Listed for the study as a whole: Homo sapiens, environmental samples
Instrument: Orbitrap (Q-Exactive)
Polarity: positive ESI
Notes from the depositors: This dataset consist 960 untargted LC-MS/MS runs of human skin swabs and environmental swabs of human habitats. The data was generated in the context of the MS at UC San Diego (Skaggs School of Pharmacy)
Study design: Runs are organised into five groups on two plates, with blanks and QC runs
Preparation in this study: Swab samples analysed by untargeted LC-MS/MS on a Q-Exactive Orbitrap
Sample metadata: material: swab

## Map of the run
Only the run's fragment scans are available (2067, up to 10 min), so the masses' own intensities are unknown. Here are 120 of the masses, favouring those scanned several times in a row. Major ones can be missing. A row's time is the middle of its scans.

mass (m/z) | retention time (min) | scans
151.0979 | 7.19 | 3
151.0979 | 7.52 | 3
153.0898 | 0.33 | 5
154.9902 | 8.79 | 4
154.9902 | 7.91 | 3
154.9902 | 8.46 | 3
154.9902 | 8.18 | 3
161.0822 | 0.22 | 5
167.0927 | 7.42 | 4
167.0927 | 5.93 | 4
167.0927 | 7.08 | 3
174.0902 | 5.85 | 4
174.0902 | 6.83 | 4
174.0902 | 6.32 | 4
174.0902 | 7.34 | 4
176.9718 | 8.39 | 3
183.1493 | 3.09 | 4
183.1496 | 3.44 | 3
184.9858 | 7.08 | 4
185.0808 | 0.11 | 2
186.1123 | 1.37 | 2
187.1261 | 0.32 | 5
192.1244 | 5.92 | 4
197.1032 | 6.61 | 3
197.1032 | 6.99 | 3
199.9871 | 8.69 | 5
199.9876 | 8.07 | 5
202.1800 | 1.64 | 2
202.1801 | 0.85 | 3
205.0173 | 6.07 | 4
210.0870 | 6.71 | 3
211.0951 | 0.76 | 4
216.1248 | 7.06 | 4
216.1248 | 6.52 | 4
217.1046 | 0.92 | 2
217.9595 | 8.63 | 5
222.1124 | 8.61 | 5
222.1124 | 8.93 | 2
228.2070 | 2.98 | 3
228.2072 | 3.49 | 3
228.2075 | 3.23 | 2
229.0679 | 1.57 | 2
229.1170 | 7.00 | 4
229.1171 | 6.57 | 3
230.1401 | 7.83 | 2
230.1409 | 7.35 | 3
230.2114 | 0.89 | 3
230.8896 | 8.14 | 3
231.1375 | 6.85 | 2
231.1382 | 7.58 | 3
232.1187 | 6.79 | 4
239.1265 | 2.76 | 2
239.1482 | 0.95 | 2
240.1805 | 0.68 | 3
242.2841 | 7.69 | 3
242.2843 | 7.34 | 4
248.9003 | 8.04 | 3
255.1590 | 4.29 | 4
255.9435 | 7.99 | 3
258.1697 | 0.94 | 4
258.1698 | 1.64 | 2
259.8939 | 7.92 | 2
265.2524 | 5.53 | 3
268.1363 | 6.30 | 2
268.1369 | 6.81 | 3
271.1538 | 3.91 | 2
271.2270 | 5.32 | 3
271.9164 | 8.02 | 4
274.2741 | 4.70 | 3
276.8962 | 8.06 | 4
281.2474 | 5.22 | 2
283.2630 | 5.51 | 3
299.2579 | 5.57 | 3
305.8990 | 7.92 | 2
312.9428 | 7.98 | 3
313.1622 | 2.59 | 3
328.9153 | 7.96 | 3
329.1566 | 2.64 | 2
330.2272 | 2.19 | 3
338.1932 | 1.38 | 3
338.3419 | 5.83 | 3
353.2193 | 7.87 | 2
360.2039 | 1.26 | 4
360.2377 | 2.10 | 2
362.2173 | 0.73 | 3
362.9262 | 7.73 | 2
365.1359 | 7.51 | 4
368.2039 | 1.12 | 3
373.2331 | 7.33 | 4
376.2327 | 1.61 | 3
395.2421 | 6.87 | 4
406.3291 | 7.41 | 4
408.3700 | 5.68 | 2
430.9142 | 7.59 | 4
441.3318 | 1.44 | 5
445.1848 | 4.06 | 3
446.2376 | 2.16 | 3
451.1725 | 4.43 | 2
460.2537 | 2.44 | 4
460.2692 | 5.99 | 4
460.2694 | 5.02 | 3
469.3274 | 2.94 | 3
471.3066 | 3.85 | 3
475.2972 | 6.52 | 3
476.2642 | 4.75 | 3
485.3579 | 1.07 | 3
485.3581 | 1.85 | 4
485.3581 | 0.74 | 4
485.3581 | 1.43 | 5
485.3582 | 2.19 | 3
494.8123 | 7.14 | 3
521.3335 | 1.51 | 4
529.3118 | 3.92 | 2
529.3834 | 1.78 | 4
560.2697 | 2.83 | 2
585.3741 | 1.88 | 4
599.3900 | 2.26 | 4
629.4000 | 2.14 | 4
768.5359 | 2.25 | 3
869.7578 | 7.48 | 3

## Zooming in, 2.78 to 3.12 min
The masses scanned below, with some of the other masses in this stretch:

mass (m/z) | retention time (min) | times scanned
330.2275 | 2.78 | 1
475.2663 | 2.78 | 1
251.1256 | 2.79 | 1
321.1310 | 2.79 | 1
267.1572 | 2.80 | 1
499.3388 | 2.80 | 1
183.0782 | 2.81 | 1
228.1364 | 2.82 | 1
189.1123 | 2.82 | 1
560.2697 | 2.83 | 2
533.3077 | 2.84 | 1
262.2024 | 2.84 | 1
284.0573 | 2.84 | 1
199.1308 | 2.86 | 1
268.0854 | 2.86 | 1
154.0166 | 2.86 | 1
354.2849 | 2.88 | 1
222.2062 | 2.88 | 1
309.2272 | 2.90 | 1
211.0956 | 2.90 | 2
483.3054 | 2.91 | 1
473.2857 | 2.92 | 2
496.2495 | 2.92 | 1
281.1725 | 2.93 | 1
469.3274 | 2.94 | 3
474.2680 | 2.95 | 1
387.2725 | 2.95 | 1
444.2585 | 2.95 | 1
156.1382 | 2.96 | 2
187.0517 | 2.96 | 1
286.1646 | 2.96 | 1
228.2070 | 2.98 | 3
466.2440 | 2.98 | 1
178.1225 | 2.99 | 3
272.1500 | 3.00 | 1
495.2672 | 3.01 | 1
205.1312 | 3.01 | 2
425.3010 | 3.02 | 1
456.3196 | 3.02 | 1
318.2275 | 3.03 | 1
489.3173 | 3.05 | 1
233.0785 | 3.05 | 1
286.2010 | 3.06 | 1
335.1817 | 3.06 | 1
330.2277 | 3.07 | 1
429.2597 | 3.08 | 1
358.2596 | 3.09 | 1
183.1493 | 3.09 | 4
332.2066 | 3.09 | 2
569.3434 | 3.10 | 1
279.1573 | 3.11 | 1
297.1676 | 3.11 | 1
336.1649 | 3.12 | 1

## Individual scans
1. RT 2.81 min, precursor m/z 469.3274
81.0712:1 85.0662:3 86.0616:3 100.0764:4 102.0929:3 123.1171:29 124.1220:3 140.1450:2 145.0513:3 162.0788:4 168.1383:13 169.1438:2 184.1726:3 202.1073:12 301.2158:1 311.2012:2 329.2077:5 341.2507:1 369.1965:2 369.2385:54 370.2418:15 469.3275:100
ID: Small ions: 100.0764 C5H10NO+. Candidate ion formulas, none certain: C25H45N2O6+, score 0.27.

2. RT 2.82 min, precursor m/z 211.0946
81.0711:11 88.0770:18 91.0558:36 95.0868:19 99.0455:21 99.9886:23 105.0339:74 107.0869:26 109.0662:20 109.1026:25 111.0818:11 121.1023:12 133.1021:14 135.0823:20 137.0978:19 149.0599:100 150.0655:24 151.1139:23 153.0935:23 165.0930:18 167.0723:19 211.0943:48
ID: Tentative composition C9H16NaO4+. A better scan would help confirm this.

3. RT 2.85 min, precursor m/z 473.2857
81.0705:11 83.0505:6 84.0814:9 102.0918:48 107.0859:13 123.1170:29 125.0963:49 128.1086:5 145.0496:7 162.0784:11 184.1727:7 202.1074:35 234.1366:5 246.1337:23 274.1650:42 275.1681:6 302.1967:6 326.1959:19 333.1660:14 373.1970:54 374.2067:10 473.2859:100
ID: Small ions: 107.0859 C8H11+, 102.0918 C5H12NO+, 84.0814 C5H10N+, 81.0705 C6H9+. Candidate ion formulas, none certain: C23H41N2O8+, score 0.31.

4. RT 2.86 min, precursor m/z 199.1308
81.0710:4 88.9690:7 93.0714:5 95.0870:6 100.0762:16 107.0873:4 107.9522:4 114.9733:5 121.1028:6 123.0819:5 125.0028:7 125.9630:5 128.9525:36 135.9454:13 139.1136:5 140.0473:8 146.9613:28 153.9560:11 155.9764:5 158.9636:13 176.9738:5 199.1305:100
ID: Unknown.

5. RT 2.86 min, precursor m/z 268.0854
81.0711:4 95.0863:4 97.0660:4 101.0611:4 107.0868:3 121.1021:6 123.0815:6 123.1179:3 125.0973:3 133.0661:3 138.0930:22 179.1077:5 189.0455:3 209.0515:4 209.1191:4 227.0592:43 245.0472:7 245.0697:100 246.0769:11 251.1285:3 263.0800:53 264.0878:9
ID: Small ions: 123.0815 C8H11O+, 121.1021 C9H13+.

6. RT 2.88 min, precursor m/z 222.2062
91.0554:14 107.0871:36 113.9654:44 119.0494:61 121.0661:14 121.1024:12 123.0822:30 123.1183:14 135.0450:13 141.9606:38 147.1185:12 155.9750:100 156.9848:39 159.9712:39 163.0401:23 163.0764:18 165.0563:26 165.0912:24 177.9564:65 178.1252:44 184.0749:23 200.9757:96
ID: Unknown.

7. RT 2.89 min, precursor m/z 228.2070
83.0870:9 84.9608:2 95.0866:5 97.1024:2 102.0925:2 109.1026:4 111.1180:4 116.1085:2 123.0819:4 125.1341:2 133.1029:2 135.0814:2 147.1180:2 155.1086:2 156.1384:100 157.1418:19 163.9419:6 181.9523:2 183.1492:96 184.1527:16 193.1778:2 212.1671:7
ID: Tentative composition C12H26N3O+. A better scan would help confirm this.
Peaks: 95.0866 = C7H11+ (C5H15N3O lost) | 156.1384 = C9H18NO+ (C3H8N2 lost) | 183.1492 = C10H19N2O+ (C2H7N lost)

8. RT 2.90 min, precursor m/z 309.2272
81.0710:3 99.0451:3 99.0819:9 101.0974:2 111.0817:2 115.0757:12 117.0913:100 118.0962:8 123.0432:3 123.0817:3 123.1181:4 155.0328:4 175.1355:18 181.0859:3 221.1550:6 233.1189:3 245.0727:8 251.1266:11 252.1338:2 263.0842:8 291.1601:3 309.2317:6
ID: C15H33O6+; most likely C15H32O6 as [M+H]+. No structure assigned. A better scan would help confirm this.
Peaks: 115.0757 = C6H11O2+ | 117.0913 = C6H13O2+ (C9H20O4 lost) | 221.1550 = C14H21O2+
Chance of each structure for C15H32O6 [M+H]+: OCCCOCCCOCCCOCCCOCCCO: 0.09 | PPG (5), CC(O)COC(C)COC(C)COC(C)COC(C)CO: 0.04 | something else: 0.87

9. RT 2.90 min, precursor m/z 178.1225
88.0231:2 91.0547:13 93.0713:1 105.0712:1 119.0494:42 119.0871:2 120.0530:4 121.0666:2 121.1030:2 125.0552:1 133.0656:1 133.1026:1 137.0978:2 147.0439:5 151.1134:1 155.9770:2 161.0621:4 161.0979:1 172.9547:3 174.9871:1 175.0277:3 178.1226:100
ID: The ion is C11H16NO+.
Peaks: 91.0547 = C7H7+ (C4H9NO lost) | 119.0494 = C8H7O+ (C3H9N lost) | 178.1226 = precursor

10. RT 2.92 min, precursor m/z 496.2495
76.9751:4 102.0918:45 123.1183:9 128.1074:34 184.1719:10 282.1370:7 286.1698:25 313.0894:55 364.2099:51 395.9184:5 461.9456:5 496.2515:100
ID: Precursor loses C5H8O4 to 364.2099. Small ions: 128.1074 C7H14NO+, 102.0918 C5H12NO+.

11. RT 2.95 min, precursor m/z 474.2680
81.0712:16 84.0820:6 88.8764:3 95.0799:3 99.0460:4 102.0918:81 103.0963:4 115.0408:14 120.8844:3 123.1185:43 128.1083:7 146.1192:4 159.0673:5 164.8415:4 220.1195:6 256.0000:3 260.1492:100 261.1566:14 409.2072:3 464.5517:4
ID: C23H40NO9+; most likely C23H39NO9 as [M+H]+. No structure assigned. A better scan would help confirm this.
Peaks: 102.0918 = C5H12NO+ | 220.1195 = C9H18NO5+ | 260.1492 = C12H22NO5+
Chance of each structure for C23H39NO9 [M+H]+: COC(=O)CCC(=O)OCCOCCN1C(C)(C)CC(OC(=O)CCC(=O)OC)CC1(C)C (in silico): 0.18 | something else: 0.82

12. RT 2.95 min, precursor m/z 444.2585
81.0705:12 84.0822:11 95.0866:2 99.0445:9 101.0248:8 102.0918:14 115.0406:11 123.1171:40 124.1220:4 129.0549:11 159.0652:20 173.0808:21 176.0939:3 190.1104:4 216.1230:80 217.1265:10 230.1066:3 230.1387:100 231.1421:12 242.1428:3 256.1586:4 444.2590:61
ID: Tentative composition C22H38NO8+.
Peaks: 81.0705 = C6H9+ | 99.0445 = C5H7O2+ | 102.0918 = C5H12NO+ | 129.0549 = C6H9O3+ | 159.0652 = C7H11O4+ | 173.0808 = C8H13O4+ | 216.1230 = C10H18NO4+ | 230.1387 = C11H20NO4+ | 444.2590 = precursor
Chance of each structure for C22H37NO8 [M+H]+: CCOC(=O)CCC(=O)OCCN1C(C)(C)CC(OC(=O)CCC(=O)OC)CC1(C)C (in silico): 0.12 | something else: 0.88

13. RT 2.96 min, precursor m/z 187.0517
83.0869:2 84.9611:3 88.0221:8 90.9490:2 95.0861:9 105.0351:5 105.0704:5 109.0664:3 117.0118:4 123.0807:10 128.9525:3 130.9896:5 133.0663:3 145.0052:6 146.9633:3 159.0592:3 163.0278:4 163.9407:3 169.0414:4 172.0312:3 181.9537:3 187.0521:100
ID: Tentative composition C9H12ClO2+.

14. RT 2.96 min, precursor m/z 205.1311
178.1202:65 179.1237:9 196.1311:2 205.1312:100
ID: The ion is C10H18N2NaO+.
Peaks: 178.1202 = C9H17NNaO+ (HCN lost) | 205.1312 = precursor

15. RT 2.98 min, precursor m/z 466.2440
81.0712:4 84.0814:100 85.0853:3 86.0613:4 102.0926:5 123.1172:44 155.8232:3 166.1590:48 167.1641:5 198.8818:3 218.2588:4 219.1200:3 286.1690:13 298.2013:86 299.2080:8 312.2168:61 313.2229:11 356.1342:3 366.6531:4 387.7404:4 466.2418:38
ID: Small ions: 166.1590 C11H20N+, 84.0814 C5H10N+.

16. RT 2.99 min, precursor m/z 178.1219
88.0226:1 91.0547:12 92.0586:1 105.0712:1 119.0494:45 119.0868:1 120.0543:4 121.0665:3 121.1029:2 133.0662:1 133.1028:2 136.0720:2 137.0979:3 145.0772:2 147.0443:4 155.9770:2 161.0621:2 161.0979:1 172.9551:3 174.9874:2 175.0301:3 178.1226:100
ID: The ion is C11H16NO+.
Peaks: 91.0547 = C7H7+ (C4H9NO lost) | 119.0494 = C8H7O+ (C3H9N lost) | 178.1226 = precursor

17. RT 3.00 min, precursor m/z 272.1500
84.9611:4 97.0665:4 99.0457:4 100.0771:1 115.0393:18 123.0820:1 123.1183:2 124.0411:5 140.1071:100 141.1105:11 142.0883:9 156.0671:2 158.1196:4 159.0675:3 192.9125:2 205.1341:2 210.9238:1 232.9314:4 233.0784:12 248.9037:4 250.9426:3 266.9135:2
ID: Tentative composition C13H22NO5+.
Peaks: 115.0393 = C5H7O3+ (C8H15NO2 lost) | 140.1071 = C8H14NO+ (C5H8O4 lost)

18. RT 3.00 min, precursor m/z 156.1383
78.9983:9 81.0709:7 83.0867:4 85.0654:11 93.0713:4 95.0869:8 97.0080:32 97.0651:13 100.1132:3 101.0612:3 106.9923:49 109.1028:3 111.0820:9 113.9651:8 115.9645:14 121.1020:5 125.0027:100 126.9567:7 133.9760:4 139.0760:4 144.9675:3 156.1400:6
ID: Tentative composition C9H18NO+. Possibly formed in the source. Some main peaks are unassigned, so the spectrum may be mixed.

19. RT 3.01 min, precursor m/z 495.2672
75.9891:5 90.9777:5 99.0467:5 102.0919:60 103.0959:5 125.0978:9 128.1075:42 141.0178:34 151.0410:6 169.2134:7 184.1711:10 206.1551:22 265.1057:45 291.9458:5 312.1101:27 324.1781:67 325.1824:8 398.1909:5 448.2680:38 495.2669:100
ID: Small ions: 128.1075 C7H14NO+, 102.0919 C5H12NO+.

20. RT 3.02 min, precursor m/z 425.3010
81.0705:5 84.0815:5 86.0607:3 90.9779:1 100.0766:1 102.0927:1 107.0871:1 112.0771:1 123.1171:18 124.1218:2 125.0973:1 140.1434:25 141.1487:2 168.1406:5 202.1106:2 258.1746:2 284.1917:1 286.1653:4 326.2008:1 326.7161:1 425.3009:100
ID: Tentative composition C23H41N2O5+.
Peaks: 81.0705 = C6H9+ | 84.0815 = C5H10N+ | 86.0607 = C4H8NO+ | 140.1434 = C9H18N+ | 286.1653 = C14H24NO5+ (C9H17N lost) | 425.3009 = precursor
Chance of each structure for C23H40N2O5 [M+H]+: CC1(C)CC(OC(=O)C(CC=O)C(=O)OC2CC(C)(C)NC(C)(C)C2)CC(C)(C)N1: 0.14 | CC(=O)C(C(=O)OC1CC(C)(C)NC(C)(C)C1)C(=O)OC1CC(C)(C)NC(C)(C)C1: 0.14 | something else: 0.72

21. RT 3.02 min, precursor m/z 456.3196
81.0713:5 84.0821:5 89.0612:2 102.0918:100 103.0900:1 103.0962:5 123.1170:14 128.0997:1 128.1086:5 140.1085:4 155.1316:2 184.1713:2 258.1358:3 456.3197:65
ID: Small ions: 102.0918 C5H12NO+.

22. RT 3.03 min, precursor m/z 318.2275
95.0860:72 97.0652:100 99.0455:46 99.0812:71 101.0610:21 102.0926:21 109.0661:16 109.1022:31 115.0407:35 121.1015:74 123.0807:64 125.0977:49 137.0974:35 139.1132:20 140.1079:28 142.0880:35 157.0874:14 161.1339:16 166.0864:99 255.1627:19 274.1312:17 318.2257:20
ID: C16H32NO5+; most likely C16H31NO5 as [M+H]+. No structure assigned. Class: Carboxylic acids and derivatives. A better scan would help confirm this.
Peaks: 95.0860 = C7H11+ | 97.0652 = C6H9O+ | 99.0812 = C6H11O+ | 102.0926 = C5H12NO+ | 109.1022 = C8H13+ | 121.1015 = C9H13+ | 123.0807 = C8H11O+ | 137.0974 = C9H13O+ | 140.1079 = C8H14NO+ (C8H18O4 lost) | 161.1339 = C12H17+ | 166.0864 = C9H12NO2+ | 318.2257 = precursor

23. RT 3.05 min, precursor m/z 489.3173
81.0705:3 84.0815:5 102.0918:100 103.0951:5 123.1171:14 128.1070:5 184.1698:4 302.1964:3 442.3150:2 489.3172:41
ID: Small ions: 102.0918 C5H12NO+. Candidate ion formulas, none certain: C24H45N2O8+, score 0.42.

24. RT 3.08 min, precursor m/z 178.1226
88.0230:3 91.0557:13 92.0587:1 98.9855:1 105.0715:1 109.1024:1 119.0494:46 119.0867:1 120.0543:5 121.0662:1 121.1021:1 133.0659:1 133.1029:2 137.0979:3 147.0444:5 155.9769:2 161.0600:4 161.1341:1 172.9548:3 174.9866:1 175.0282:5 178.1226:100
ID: The ion is C11H16NO+.
Peaks: 119.0494 = C8H7O+ (C3H9N lost) | 178.1226 = precursor

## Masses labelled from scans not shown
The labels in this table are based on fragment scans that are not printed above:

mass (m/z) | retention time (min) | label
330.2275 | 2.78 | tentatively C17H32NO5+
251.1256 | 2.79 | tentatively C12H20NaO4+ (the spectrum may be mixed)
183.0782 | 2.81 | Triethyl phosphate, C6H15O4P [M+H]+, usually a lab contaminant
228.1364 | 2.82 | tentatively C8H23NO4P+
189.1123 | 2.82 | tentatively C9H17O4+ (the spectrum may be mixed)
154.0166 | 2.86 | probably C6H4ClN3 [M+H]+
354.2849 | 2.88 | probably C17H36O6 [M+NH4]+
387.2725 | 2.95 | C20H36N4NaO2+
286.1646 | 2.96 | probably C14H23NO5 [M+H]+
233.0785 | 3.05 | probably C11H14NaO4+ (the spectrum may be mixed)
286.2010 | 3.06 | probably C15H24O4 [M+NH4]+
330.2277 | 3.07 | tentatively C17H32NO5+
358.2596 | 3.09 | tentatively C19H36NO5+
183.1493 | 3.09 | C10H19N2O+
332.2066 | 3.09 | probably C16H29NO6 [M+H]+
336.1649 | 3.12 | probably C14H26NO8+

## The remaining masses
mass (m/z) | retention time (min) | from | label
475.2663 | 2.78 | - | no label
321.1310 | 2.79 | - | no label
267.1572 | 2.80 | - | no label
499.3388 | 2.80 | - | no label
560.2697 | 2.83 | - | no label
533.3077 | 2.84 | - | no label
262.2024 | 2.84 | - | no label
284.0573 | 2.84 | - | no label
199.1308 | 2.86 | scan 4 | no label
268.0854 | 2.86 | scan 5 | no label
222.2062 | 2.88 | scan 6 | no label
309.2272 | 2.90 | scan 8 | probably C15H32O6 [M+H]+
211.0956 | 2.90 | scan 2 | tentatively C9H16NaO4+
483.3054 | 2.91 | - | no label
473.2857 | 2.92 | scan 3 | no label
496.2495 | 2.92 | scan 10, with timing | probably [M+Na]+ of the molecule that gives 474.2680 (C23H39NO9)
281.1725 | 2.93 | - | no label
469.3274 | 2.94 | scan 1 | no label
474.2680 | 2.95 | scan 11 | probably C23H39NO9 [M+H]+
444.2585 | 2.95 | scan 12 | tentatively C22H38NO8+
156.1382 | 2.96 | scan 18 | tentatively C9H18NO+ (the spectrum may be mixed)
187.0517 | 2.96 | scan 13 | tentatively C9H12ClO2+
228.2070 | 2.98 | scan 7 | tentatively C12H26N3O+
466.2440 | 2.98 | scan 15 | no label
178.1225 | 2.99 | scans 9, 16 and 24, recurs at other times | C11H16NO+ (perhaps background, or a peak's tail)
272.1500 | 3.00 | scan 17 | tentatively C13H22NO5+
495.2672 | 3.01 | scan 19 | no label
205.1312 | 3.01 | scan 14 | C10H18N2NaO+
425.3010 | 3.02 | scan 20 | tentatively C23H41N2O5+
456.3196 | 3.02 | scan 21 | no label
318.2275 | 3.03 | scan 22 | probably C16H31NO5 [M+H]+
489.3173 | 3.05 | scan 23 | no label
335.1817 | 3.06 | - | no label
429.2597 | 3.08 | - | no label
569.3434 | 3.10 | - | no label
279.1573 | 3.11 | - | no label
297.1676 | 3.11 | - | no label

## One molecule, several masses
- At 2.95 min, 2 masses probably come from one molecule, C23H39NO9: 474.2680 [M+H]+ and 496.2495 [M+Na]+.